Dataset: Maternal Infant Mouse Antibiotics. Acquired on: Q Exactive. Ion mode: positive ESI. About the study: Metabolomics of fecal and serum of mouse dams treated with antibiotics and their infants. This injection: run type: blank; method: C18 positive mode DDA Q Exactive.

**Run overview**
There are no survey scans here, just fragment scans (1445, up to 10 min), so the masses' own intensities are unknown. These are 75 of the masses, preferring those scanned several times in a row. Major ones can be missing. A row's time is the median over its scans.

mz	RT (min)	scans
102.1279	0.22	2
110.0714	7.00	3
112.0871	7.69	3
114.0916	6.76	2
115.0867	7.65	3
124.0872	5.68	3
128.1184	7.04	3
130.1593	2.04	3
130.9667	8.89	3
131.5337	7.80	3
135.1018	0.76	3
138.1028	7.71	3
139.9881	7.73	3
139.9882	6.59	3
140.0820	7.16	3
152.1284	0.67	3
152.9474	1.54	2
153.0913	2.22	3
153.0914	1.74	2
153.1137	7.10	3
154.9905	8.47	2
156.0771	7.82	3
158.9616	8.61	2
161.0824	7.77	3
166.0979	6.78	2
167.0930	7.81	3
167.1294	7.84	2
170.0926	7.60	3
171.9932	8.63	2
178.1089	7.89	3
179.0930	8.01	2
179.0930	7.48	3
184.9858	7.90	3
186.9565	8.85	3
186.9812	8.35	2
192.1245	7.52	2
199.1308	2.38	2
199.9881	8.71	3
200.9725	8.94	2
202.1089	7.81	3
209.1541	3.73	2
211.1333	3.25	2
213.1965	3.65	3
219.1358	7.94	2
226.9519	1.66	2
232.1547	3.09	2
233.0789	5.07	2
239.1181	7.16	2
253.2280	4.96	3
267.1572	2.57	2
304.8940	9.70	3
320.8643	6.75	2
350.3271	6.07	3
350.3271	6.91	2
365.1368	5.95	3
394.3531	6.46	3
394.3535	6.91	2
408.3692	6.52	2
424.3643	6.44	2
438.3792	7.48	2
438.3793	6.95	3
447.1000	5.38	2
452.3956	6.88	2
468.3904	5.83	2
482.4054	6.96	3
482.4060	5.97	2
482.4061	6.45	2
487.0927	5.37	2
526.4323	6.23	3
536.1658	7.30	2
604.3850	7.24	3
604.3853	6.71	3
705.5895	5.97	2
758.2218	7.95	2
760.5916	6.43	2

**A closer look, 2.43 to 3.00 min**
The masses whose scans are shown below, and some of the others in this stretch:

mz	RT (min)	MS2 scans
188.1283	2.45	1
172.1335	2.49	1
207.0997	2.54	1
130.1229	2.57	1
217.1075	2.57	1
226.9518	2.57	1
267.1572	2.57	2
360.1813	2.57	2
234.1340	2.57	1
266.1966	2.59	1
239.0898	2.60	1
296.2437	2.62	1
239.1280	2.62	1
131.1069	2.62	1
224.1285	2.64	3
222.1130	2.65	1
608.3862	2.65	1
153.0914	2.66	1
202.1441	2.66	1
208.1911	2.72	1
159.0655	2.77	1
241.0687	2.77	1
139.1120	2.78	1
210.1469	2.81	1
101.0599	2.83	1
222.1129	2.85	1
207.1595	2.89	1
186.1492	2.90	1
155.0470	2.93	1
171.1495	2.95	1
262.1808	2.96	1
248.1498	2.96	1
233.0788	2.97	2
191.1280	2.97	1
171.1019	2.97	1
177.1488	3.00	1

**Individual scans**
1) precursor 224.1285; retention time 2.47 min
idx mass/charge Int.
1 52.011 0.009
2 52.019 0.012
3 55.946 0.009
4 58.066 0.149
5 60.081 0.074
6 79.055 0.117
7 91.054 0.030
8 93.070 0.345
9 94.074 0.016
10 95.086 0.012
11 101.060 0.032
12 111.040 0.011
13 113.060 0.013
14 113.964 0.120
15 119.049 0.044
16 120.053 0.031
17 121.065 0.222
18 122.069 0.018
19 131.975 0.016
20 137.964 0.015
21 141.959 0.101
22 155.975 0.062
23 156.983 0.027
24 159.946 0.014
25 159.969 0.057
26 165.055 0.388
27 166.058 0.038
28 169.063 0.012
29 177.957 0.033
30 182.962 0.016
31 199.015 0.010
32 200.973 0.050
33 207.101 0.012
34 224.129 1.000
The ion is C12H18NO3+.
Fragment ions: 224.129 = C12H18NO3+ precursor; 165.055 = C9H9O3+ loss of C3H9N; 121.065 = C8H9O+ loss of C4H9NO2; 119.049 = C8H7O+ loss of C4H11NO2; 101.060 = C5H9O2+ loss of C7H9NO; 93.070 = C7H9+ loss of C5H9NO3; 91.054 = C7H7+ loss of C5H11NO3; 79.055 = C6H7+ loss of C6H11NO3; 60.081 = C3H10N+ loss of C9H8O3; 58.066 = C3H8N+ loss of C9H10O3

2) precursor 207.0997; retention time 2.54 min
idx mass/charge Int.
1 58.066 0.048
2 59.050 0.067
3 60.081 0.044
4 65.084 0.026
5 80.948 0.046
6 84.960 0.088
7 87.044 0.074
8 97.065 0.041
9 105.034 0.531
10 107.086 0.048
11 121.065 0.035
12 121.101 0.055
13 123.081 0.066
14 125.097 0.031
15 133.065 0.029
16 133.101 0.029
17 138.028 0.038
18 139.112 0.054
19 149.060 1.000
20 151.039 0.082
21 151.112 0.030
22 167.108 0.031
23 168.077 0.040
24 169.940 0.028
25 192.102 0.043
The ion is C10H16NaO3+. Another ion of the same compound would help confirm this.

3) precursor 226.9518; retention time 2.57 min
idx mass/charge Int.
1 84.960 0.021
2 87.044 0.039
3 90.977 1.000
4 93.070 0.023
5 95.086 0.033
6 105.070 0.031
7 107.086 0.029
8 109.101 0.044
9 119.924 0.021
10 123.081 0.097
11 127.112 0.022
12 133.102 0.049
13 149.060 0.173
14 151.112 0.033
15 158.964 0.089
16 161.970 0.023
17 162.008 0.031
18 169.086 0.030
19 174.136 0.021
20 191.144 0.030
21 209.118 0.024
Reads as salt cluster ion.

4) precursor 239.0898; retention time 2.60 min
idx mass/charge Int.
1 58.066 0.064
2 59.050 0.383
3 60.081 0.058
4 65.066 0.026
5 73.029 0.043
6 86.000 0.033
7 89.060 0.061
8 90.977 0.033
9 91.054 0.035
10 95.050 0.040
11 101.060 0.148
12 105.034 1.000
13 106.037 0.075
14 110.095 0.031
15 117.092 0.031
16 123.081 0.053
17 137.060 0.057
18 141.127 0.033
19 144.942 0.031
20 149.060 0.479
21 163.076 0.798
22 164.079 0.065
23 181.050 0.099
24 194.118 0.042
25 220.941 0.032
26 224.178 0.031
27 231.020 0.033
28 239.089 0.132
Tentatively Lactone G (AA-DEG), O=C1CCCCC(=O)OCCOCCO1 (C10H16O5, [M+Na]+). Another ion of the same compound would help confirm this.
Fragment ions: 239.089 = C10H16NaO5+ precursor; 163.076 = C10H11O2+; 149.060 = C9H9O2+; 137.060 = C8H9O2+; 123.081 = C8H11O+ loss of C2H5NaO4; 105.034 = C7H5O+; 101.060 = C5H9O2+ loss of C5H7NaO3; 95.050 = C6H7O+ loss of C4H9NaO4; 89.060 = C4H9O2+ loss of C6H7NaO3; 73.029 = C3H5O2+ loss of C7H11NaO3; 59.050 = C3H7O+ loss of C7H9NaO4

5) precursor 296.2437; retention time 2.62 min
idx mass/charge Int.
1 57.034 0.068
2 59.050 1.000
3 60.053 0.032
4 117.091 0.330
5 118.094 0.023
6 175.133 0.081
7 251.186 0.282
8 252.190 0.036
C14H34NO5+; most likely C14H30O5 as [M+NH4]+. No structure assigned.
Structure candidates for C14H30O5 [M+NH4]+, most likely first: CCOCC(C)OCC(C)OCC(C)OCC(C)O: 0.27; 2-[2-[2-(2-ethoxypropoxy)propoxy]propoxy]propan-1-ol, CCOC(C)COC(C)COC(C)COC(C)CO: 0.08; CCOCCCOCCCOCCCOCCCO (in silico): 0.03; something else: 0.62
Fragment ions: 251.186 = C12H27O5+ loss of C2H7N; 117.091 = C6H13O2+; 59.050 = C3H7O+; 57.034 = C3H5O+

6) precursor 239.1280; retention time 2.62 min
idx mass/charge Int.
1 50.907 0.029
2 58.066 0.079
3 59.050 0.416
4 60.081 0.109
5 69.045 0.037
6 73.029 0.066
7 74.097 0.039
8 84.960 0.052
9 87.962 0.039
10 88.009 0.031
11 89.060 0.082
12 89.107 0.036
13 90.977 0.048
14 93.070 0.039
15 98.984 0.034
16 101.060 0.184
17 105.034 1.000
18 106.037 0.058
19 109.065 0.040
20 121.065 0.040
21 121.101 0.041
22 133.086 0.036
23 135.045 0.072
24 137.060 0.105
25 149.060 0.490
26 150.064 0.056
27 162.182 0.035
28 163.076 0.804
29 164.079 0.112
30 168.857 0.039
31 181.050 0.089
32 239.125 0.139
C13H19O4+; most likely C13H18O4 as [M+H]+. No structure assigned.
Fragment ions: 239.125 = C13H19O4+ precursor; 181.050 = C9H9O4+ loss of C4H10; 163.076 = C10H11O2+ loss of C3H8O2; 149.060 = C9H9O2+ loss of C4H10O2; 137.060 = C8H9O2+ loss of C5H10O2; 135.045 = C8H7O2+ loss of C5H12O2; 121.101 = C9H13+ loss of C4H6O4; 109.065 = C7H9O+ loss of C6H10O3; 105.034 = C7H5O+ loss of C6H14O3; 101.060 = C5H9O2+ loss of C8H10O2; 89.060 = C4H9O2+ loss of C9H10O2; 73.029 = C3H5O2+ loss of C10H14O2; 59.050 = C3H7O+ loss of C10H12O3

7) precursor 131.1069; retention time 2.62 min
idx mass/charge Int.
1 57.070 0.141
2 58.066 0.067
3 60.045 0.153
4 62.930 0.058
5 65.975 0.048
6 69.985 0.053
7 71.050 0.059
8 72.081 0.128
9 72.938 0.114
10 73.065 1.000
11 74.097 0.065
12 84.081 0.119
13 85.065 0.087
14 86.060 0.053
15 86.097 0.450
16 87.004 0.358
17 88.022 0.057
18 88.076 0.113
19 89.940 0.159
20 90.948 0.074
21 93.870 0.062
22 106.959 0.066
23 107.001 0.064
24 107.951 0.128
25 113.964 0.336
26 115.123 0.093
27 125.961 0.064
Fragments with one fitting formula: 88.076 C4H10NO+, 86.097 C5H12N+, 86.060 C4H8NO+, 85.065 C5H9O+, 84.081 C5H10N+, 74.097 C4H12N+, 73.065 C4H9O+, 72.081 C4H10N+, 71.050 C4H7O+, 60.045 C2H6NO+, 58.066 C3H8N+, 57.070 C4H9+. Often a marker: 86.097 (leucine or isoleucine immonium); isomers are possible. No formula scored well. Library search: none.

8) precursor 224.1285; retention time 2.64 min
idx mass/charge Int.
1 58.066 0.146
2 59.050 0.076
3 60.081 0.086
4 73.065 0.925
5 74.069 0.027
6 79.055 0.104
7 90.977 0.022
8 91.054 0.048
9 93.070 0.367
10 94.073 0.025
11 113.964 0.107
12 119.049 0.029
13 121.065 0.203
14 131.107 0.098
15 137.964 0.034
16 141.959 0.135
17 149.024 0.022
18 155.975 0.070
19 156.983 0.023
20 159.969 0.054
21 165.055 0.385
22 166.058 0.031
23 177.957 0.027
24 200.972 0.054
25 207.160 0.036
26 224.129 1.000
The ion is C12H18NO3+.
Fragment ions: 224.129 = C12H18NO3+ precursor; 165.055 = C9H9O3+ loss of C3H9N; 131.107 = C7H15O2+ loss of C5H3NO; 121.065 = C8H9O+ loss of C4H9NO2; 93.070 = C7H9+ loss of C5H9NO3; 91.054 = C7H7+ loss of C5H11NO3; 79.055 = C6H7+ loss of C6H11NO3; 73.065 = C4H9O+ loss of C8H9NO2; 60.081 = C3H10N+ loss of C9H8O3; 59.050 = C3H7O+ loss of C9H11NO2; 58.066 = C3H8N+ loss of C9H10O3

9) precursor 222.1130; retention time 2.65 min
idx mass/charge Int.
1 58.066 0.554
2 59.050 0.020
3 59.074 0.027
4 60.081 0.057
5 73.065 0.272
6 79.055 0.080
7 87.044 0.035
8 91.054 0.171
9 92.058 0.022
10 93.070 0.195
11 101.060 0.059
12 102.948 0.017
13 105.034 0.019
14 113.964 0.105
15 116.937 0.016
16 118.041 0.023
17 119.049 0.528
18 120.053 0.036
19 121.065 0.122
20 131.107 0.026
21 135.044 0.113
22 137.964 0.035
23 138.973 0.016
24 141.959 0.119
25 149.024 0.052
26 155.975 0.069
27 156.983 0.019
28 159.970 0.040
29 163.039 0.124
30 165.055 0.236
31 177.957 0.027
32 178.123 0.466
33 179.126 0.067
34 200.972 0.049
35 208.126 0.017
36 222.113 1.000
The ion is C12H16NO3+.
Fragment ions: 222.113 = C12H16NO3+ precursor; 178.123 = C11H16NO+ loss of CO2; 165.055 = C9H9O3+ loss of C3H7N; 163.039 = C9H7O3+ loss of C3H9N; 149.024 = C8H5O3+ loss of C4H11N; 135.044 = C8H7O2+ loss of C4H9NO; 121.065 = C8H9O+ loss of C4H7NO2; 119.049 = C8H7O+ loss of C4H9NO2; 101.060 = C5H9O2+ loss of C7H7NO; 93.070 = C7H9+ loss of C5H7NO3; 91.054 = C7H7+ loss of C5H9NO3; 87.044 = C4H7O2+ loss of C8H9NO; 79.055 = C6H7+ loss of C6H9NO3; 73.065 = C4H9O+ loss of C8H7NO2; 60.081 = C3H10N+ loss of C9H6O3; 58.066 = C3H8N+ loss of C9H8O3

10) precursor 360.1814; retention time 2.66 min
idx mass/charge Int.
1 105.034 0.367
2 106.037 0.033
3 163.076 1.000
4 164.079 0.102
Tentatively Di(propylene glycol) dibenzoate, CC(COCC(C)OC(=O)c1ccccc1)OC(=O)c1ccccc1 (C20H22O5, [M+NH4]+). Class: Benzene and substituted derivatives.
Structure candidates for C20H22O5 [M+NH4]+, most likely first: Di(propylene glycol) dibenzoate, CC(COCC(C)OC(=O)c1ccccc1)OC(=O)c1ccccc1: 0.63; 2-(2-benzoyloxypropoxy)propyl benzoate, CC(COC(=O)c1ccccc1)OCC(C)OC(=O)c1ccccc1: 0.14; 2-(1-benzoyloxypropan-2-yloxy)propyl benzoate, CC(COC(=O)c1ccccc1)OC(C)COC(=O)c1ccccc1: 0.06; 3-(3-benzoyloxypropoxy)propyl benzoate, O=C(OCCCOCCCOC(=O)c1ccccc1)c1ccccc1: 0.04; something else: 0.13
Fragment ions: 163.076 = C10H11O2+ loss of C10H15NO3; 105.034 = C7H5O+

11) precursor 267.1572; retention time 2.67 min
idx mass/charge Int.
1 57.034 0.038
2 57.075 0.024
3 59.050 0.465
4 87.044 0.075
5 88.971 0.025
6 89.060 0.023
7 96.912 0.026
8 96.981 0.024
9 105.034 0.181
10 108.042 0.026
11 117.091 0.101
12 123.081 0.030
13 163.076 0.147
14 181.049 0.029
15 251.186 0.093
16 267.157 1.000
C13H24NaO4+; most likely C13H24O4 as [M+Na]+. No structure assigned. Another ion of the same compound would help confirm this.
Fragment ions: 267.157 = C13H24NaO4+ precursor; 123.081 = C8H11O+; 117.091 = C6H13O2+ loss of C7H11NaO2; 105.034 = C7H5O+; 89.060 = C4H9O2+ loss of C9H15NaO2; 87.044 = C4H7O2+ loss of C9H17NaO2; 59.050 = C3H7O+; 57.034 = C3H5O+

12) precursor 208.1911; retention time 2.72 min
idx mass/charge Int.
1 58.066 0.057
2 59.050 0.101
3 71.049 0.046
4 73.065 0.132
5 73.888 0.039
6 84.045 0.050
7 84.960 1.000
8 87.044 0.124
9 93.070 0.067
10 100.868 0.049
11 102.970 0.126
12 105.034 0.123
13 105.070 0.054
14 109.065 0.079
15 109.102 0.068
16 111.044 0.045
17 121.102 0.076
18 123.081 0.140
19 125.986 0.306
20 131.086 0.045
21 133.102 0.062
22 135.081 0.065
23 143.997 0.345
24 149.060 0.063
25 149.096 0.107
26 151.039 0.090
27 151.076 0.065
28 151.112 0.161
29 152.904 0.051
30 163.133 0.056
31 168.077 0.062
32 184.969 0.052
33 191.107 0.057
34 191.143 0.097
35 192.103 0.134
Ion formula probably C10H26NO3+. A better scan would help confirm this. Some main peaks are unassigned, so the spectrum may be mixed.

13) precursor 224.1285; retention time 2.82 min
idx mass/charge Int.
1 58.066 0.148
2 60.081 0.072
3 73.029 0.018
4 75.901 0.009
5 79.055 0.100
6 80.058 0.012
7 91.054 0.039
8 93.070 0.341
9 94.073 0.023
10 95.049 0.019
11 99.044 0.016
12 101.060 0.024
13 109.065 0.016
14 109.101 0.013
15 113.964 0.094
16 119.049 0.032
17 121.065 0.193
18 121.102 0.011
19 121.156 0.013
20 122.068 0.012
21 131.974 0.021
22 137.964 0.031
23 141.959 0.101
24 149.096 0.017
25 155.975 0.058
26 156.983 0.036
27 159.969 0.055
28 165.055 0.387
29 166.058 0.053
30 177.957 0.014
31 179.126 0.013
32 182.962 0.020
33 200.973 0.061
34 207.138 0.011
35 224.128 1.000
The ion is C12H18NO3+.
Fragment ions: 224.128 = C12H18NO3+ precursor; 165.055 = C9H9O3+ loss of C3H9N; 149.096 = C10H13O+ loss of C2H5NO2; 121.065 = C8H9O+ loss of C4H9NO2; 119.049 = C8H7O+ loss of C4H11NO2; 109.065 = C7H9O+ loss of C5H9NO2; 101.060 = C5H9O2+ loss of C7H9NO; 99.044 = C5H7O2+ loss of C7H11NO; 95.049 = C6H7O+ loss of C6H11NO2; 93.070 = C7H9+ loss of C5H9NO3; 91.054 = C7H7+ loss of C5H11NO3; 79.055 = C6H7+ loss of C6H11NO3; 73.029 = C3H5O2+ loss of C9H13NO; 60.081 = C3H10N+ loss of C9H8O3; 58.066 = C3H8N+ loss of C9H10O3

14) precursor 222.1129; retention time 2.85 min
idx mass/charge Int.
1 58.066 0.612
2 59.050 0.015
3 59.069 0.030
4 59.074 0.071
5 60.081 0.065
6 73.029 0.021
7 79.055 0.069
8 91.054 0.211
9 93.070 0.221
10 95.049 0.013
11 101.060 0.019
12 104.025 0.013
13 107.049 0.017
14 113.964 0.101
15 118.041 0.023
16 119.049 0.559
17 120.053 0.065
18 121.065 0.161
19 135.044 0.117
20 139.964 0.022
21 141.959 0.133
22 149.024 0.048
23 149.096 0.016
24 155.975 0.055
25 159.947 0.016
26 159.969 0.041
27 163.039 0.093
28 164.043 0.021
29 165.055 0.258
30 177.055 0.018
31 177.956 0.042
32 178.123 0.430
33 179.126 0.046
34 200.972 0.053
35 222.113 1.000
The ion is C12H16NO3+.
Fragment ions: 222.113 = C12H16NO3+ precursor; 178.123 = C11H16NO+ loss of CO2; 165.055 = C9H9O3+ loss of C3H7N; 163.039 = C9H7O3+ loss of C3H9N; 149.024 = C8H5O3+ loss of C4H11N; 135.044 = C8H7O2+ loss of C4H9NO; 121.065 = C8H9O+ loss of C4H7NO2; 119.049 = C8H7O+ loss of C4H9NO2; 93.070 = C7H9+ loss of C5H7NO3; 91.054 = C7H7+ loss of C5H9NO3; 79.055 = C6H7+ loss of C6H9NO3; 60.081 = C3H10N+ loss of C9H6O3; 58.066 = C3H8N+ loss of C9H8O3

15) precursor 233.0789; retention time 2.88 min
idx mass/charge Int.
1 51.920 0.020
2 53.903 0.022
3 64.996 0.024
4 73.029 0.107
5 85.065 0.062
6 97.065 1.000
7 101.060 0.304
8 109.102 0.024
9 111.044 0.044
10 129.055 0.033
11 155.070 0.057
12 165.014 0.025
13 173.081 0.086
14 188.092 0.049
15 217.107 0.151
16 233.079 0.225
The ion is C11H14NaO4+. Another ion of the same compound would help confirm this.
Fragment ions: 233.079 = C11H14NaO4+ precursor; 173.081 = C8H13O4+ loss of C3HNa; 155.070 = C8H11O3+ loss of C3H3NaO; 111.044 = C6H7O2+ loss of C5H7NaO2; 101.060 = C5H9O2+ loss of C6H5NaO2; 97.065 = C6H9O+ loss of C5H5NaO3; 85.065 = C5H9O+ loss of C6H5NaO3; 73.029 = C3H5O2+ loss of C8H9NaO2

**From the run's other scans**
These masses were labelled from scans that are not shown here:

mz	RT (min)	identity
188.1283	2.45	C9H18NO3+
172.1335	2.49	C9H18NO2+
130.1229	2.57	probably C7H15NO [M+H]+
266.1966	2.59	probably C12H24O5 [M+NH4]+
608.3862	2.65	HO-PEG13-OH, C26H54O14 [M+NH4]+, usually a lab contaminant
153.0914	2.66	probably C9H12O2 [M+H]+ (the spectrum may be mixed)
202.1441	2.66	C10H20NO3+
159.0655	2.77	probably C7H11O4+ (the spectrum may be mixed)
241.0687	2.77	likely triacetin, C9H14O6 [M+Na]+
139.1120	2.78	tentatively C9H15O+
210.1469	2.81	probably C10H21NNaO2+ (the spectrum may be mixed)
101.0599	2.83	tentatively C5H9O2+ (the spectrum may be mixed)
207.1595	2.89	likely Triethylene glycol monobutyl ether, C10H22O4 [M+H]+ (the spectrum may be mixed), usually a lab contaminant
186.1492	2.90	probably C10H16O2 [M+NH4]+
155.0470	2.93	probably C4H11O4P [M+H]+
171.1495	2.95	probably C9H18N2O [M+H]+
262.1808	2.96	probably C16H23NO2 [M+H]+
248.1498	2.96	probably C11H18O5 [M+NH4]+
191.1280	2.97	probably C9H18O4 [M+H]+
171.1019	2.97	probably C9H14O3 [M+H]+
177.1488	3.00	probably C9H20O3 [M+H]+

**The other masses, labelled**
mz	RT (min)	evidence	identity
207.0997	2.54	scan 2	probably C10H16NaO3+
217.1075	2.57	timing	probably [M+H]+ of the molecule that gives 239.0898 (tentatively Lactone G (AA-DEG)), usually a lab contaminant
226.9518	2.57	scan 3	probably a salt cluster ion
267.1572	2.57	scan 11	probably C13H24O4 [M+Na]+
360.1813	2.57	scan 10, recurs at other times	tentatively Di(propylene glycol) dibenzoate, C20H22O5 [M+NH4]+, usually a lab contaminant (perhaps background, or a peak's tail)
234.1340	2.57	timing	probably [M+NH4]+ of the molecule that gives 239.0898 (tentatively Lactone G (AA-DEG)), usually a lab contaminant
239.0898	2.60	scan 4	tentatively Lactone G (AA-DEG), C10H16O5 [M+Na]+, usually a lab contaminant
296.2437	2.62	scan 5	probably C14H30O5 [M+NH4]+
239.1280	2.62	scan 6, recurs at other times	probably C13H18O4 [M+H]+ (perhaps background, or a peak's tail)
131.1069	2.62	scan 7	unknown
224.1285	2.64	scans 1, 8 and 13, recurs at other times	C12H18NO3+ (perhaps background, or a peak's tail)
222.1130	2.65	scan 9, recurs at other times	C12H16NO3+ (perhaps background, or a peak's tail)
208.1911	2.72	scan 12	tentatively C10H26NO3+ (the spectrum may be mixed)
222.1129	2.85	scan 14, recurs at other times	C12H16NO3+ (perhaps background, or a peak's tail)
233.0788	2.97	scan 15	probably C11H14NaO4+

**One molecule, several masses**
- At 2.60 min, 3 masses probably come from one molecule, tentatively Lactone G (AA-DEG) (C10H16O5), usually a lab contaminant: 239.0898 [M+Na]+, 217.1075 [M+H]+ and 234.1340 [M+NH4]+.